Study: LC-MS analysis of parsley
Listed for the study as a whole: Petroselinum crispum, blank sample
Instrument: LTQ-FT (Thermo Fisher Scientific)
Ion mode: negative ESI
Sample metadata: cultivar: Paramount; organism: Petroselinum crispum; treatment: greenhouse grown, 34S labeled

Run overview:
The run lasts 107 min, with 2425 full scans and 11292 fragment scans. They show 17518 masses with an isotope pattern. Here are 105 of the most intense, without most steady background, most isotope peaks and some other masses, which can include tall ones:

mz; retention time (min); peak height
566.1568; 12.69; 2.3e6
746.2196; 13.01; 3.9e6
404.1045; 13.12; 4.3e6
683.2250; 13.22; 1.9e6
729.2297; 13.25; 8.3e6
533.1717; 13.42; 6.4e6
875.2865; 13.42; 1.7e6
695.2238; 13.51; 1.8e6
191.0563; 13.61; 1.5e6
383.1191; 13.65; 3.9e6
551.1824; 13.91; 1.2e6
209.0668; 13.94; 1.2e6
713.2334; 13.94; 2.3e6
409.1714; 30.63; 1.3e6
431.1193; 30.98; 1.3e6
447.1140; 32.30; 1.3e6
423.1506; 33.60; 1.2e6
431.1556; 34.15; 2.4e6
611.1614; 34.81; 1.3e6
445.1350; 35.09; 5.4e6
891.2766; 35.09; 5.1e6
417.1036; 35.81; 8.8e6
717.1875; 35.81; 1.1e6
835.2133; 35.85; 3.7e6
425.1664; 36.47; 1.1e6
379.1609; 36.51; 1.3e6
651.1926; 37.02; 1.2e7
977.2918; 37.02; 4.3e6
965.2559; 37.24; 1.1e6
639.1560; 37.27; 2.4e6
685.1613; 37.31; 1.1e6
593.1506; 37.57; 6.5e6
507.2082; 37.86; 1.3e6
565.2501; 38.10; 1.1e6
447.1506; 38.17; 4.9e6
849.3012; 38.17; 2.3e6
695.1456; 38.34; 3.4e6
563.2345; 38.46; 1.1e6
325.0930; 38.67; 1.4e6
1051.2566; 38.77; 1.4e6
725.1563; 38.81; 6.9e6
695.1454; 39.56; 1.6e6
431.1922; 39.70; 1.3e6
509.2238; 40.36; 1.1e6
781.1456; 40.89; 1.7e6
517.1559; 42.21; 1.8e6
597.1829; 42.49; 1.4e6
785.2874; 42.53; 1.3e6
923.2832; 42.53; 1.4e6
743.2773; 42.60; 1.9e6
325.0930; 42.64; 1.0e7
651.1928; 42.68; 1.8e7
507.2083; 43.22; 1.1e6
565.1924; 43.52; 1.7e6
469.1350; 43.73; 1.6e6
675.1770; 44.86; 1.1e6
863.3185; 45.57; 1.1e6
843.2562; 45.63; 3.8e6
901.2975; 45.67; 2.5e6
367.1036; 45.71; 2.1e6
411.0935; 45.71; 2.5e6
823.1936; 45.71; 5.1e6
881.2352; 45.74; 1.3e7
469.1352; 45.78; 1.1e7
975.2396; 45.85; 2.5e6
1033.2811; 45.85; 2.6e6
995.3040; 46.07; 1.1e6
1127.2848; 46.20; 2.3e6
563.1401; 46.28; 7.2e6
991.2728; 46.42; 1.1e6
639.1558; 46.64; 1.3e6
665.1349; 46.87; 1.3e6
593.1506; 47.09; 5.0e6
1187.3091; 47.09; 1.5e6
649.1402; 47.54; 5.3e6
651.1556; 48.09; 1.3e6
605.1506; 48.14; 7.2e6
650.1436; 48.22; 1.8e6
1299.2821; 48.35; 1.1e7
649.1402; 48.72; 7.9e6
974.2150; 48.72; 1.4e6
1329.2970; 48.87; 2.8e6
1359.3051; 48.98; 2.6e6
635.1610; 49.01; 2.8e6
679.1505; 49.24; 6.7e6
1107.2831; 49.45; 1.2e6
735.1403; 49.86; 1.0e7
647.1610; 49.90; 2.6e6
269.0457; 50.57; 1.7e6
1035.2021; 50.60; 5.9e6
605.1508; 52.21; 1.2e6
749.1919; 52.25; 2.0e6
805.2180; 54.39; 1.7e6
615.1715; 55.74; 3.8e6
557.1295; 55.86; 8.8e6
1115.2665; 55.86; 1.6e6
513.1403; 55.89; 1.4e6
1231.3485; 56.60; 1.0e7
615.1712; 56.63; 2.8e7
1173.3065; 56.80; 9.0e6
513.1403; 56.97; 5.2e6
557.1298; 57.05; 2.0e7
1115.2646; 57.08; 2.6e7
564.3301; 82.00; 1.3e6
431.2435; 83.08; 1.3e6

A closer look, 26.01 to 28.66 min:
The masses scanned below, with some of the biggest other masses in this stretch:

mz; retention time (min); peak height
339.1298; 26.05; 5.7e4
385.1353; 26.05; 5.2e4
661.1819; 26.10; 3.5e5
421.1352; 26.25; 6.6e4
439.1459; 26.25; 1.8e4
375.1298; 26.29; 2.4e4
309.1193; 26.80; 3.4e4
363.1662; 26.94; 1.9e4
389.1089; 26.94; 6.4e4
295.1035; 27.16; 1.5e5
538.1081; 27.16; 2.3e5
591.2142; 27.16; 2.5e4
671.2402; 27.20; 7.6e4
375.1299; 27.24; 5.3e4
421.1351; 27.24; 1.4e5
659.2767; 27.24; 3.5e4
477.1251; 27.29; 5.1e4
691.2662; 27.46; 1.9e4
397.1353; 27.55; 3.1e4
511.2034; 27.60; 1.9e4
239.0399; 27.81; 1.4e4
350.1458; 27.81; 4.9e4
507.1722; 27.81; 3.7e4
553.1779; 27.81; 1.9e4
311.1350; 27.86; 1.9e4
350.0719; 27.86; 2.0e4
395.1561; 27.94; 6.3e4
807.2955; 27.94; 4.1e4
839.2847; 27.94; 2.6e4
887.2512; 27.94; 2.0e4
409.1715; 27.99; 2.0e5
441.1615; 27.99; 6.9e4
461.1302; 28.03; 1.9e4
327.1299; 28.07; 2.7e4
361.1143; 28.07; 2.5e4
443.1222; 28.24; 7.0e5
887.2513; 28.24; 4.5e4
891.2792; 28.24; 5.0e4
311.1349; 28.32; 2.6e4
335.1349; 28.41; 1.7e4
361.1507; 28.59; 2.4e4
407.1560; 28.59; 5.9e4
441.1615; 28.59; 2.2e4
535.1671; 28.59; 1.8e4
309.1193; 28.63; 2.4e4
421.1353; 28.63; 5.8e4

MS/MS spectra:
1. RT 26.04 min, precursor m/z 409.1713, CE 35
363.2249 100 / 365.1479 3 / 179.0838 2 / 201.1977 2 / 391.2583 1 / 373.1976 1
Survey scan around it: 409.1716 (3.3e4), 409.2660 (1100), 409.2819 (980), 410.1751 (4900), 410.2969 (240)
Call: The ion is C17H29O11-. Another ion of the same compound would help confirm this. Much of the strong signal is not assigned to this ion.

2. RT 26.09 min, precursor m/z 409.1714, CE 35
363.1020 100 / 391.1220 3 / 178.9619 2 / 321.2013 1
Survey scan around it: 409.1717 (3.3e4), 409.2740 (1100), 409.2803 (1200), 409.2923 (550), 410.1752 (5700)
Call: Ion formula probably C17H29O11-. A better scan would help confirm this. Much of the strong signal is not assigned to this ion.

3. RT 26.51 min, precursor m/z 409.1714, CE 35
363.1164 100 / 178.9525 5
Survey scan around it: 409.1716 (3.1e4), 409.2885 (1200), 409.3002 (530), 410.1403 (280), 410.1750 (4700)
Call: Ion formula probably C17H29O11-. A better scan would help confirm this. Much of the strong signal is not assigned to this ion.

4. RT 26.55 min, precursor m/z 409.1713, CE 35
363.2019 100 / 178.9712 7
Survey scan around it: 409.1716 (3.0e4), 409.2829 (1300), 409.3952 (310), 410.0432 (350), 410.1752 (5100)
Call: Ion formula probably C17H29O11-. A better scan would help confirm this. Much of the strong signal is not assigned to this ion.

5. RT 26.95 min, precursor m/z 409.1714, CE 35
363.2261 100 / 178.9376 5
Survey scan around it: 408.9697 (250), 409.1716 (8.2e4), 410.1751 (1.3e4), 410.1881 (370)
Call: The ion is C17H29O11-. A better scan would help confirm this. Much of the strong signal is not assigned to this ion.

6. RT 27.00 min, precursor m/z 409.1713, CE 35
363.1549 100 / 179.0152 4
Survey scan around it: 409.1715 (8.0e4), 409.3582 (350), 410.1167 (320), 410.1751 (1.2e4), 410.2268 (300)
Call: The ion is C17H29O11-. A better scan would help confirm this. Much of the strong signal is not assigned to this ion.

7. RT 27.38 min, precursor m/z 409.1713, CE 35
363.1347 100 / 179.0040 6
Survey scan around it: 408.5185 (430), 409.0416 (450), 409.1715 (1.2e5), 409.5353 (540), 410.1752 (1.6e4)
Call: The ion is C17H29O11-. A better scan would help confirm this. Much of the strong signal is not assigned to this ion.

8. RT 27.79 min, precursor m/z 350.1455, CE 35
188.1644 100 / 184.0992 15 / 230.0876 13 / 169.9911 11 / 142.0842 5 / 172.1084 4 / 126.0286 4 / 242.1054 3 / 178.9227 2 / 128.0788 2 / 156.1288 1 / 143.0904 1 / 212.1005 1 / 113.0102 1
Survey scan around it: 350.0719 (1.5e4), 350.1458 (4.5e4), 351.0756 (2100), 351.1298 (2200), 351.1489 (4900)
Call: Ion formula probably C14H24NO9-. A better scan would help confirm this.

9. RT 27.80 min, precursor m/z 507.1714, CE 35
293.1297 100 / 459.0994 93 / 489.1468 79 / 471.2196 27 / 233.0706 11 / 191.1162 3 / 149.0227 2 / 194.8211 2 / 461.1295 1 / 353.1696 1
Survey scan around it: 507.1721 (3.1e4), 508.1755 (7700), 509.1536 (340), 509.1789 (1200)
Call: The ion is C21H31O14-. A better scan would help confirm this. Much of the strong signal is not assigned to this ion.

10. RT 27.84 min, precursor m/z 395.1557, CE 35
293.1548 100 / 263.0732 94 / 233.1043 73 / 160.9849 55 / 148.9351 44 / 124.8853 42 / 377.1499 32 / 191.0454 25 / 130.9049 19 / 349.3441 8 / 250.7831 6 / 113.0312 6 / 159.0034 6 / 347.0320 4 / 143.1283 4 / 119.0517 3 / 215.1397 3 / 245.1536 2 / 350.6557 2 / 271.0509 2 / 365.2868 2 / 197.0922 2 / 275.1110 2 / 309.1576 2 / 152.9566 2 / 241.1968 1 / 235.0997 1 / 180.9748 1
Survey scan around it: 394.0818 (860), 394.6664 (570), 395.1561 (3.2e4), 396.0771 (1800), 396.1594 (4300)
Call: Ion formula probably C16H27O11-. Much of the strong signal is not assigned to this ion.

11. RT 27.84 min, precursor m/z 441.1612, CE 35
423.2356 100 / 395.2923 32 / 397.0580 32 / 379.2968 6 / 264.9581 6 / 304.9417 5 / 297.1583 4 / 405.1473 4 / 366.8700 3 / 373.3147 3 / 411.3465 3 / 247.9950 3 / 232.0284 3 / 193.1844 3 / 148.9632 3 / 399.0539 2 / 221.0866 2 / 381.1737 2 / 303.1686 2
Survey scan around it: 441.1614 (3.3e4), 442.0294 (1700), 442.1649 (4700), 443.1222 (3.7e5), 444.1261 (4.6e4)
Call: Ion formula probably C17H29O13-. A better scan would help confirm this. Much of the strong signal is not assigned to this ion.

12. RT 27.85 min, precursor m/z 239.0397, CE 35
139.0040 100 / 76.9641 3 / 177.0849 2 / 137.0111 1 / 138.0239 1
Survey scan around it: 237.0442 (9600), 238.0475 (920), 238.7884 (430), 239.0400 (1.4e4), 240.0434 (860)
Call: Ranked ion formulas (unconfirmed): C7H11O9-, score 0.46.

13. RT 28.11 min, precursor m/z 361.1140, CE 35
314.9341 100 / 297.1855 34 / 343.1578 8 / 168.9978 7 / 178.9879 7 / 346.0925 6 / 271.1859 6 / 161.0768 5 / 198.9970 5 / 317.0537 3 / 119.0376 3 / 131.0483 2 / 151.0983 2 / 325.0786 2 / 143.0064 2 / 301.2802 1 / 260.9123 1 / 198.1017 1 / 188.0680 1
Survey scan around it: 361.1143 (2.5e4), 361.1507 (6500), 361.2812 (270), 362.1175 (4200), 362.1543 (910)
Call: Ion formula probably C15H21O10-. A better scan would help confirm this. Much of the strong signal is not assigned to this ion.

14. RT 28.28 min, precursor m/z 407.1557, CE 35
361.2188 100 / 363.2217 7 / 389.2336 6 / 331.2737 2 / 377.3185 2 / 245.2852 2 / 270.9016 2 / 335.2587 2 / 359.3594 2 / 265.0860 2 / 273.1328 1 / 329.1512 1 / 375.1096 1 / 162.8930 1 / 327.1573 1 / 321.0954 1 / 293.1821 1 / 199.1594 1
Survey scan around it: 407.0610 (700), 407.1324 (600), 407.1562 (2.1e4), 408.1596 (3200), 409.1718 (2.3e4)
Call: The ion is C17H27O11-. A better scan would help confirm this. Much of the strong signal is not assigned to this ion.

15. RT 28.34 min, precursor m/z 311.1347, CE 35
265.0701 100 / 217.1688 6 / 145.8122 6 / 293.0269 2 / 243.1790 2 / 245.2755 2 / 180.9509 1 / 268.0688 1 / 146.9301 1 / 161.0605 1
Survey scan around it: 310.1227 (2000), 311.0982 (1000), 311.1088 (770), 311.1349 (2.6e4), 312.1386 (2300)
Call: Ion formula probably C12H23O9-. A better scan would help confirm this. Much of the strong signal is not assigned to this ion.

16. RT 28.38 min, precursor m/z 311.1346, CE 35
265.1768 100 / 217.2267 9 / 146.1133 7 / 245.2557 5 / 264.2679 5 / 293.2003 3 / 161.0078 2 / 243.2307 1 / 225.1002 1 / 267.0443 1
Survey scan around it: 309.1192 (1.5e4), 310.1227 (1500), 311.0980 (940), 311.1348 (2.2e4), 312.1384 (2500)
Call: Ion formula probably C12H23O9-. A better scan would help confirm this. Much of the strong signal is not assigned to this ion.

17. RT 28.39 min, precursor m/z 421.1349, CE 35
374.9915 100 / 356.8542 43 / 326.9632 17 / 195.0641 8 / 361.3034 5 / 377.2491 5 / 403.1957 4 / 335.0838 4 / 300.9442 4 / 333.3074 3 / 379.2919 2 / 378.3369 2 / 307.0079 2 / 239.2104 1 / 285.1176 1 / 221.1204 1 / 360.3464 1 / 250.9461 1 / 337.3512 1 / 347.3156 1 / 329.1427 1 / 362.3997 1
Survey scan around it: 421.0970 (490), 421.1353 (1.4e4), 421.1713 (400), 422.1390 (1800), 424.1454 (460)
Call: Ion formula probably C17H25O12-. Another ion of the same compound would help confirm this. Much of the strong signal is not assigned to this ion.

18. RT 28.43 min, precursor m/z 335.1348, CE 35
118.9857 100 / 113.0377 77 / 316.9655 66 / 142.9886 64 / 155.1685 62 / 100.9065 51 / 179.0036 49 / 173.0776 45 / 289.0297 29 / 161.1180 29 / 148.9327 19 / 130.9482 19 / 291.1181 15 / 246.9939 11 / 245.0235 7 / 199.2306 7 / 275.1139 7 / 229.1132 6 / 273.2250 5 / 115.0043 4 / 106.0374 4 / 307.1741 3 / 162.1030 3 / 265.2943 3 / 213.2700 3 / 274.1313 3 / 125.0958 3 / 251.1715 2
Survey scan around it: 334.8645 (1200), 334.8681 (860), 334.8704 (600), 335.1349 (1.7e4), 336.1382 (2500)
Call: Ion formula probably C14H23O9-. Much of the strong signal is not assigned to this ion.

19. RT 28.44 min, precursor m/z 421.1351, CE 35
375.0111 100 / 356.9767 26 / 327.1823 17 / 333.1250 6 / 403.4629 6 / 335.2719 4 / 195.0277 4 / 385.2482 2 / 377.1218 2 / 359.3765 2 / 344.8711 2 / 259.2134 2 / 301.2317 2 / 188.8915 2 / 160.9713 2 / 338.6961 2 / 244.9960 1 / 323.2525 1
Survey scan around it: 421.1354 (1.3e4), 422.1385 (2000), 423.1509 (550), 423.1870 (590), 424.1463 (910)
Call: Ion formula probably C17H25O12-. Another ion of the same compound would help confirm this. Much of the strong signal is not assigned to this ion.

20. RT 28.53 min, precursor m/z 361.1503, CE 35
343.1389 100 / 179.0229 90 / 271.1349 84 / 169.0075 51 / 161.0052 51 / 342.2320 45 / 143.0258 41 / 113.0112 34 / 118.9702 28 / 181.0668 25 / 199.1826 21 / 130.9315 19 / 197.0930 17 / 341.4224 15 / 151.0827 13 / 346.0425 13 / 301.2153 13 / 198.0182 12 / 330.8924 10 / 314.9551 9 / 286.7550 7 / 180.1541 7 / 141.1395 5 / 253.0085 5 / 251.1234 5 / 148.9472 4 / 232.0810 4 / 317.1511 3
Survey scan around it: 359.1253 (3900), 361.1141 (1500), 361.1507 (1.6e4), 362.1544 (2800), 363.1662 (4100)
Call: Ion formula probably C16H25O9-. Much of the strong signal is not assigned to this ion.

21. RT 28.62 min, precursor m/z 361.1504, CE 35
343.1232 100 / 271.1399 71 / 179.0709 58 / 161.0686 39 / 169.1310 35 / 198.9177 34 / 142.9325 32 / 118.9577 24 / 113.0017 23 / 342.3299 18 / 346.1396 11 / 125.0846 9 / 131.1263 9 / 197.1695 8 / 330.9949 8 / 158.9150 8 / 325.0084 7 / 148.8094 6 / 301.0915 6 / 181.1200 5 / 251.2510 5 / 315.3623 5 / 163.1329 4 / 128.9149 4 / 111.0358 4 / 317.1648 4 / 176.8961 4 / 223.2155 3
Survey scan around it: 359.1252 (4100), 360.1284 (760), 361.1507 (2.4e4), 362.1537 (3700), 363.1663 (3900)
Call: Ion formula probably C16H25O9-. Much of the strong signal is not assigned to this ion.

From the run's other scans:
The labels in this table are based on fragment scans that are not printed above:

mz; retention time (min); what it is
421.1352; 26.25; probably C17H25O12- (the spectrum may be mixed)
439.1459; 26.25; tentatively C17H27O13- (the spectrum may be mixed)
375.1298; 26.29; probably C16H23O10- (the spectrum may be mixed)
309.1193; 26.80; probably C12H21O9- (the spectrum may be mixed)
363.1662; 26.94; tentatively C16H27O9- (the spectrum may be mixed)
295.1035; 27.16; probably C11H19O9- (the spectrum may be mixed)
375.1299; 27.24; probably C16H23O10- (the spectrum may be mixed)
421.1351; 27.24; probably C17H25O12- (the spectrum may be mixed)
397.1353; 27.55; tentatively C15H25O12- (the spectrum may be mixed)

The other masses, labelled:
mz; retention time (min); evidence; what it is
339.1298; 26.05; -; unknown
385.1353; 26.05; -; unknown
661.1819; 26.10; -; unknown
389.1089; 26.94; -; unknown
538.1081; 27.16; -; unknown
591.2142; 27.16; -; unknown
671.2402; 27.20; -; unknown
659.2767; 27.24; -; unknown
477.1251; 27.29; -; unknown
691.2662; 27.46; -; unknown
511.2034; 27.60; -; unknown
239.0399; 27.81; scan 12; unknown
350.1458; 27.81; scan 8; tentatively C14H24NO9-
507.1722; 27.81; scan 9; probably C21H31O14- (the spectrum may be mixed)
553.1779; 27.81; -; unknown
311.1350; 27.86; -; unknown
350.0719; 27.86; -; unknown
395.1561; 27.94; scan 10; tentatively C16H27O11- (the spectrum may be mixed)
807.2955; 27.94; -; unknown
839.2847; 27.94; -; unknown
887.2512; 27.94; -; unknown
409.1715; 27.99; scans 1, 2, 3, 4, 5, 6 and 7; probably C17H29O11- (the spectrum may be mixed)
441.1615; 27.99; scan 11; tentatively C17H29O13- (the spectrum may be mixed)
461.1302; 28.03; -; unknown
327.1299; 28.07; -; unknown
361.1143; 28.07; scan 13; tentatively C15H21O10- (the spectrum may be mixed)
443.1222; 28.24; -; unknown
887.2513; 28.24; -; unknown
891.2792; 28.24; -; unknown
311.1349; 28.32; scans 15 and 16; tentatively C12H23O9- (the spectrum may be mixed)
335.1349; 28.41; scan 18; tentatively C14H23O9- (the spectrum may be mixed)
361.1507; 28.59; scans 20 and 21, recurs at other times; tentatively C16H25O9- (the spectrum may be mixed) (perhaps background, or a peak's tail)
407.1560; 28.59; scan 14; probably C17H27O11- (the spectrum may be mixed)
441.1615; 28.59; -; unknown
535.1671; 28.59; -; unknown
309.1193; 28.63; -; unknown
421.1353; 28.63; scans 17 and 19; tentatively C17H25O12- (the spectrum may be mixed)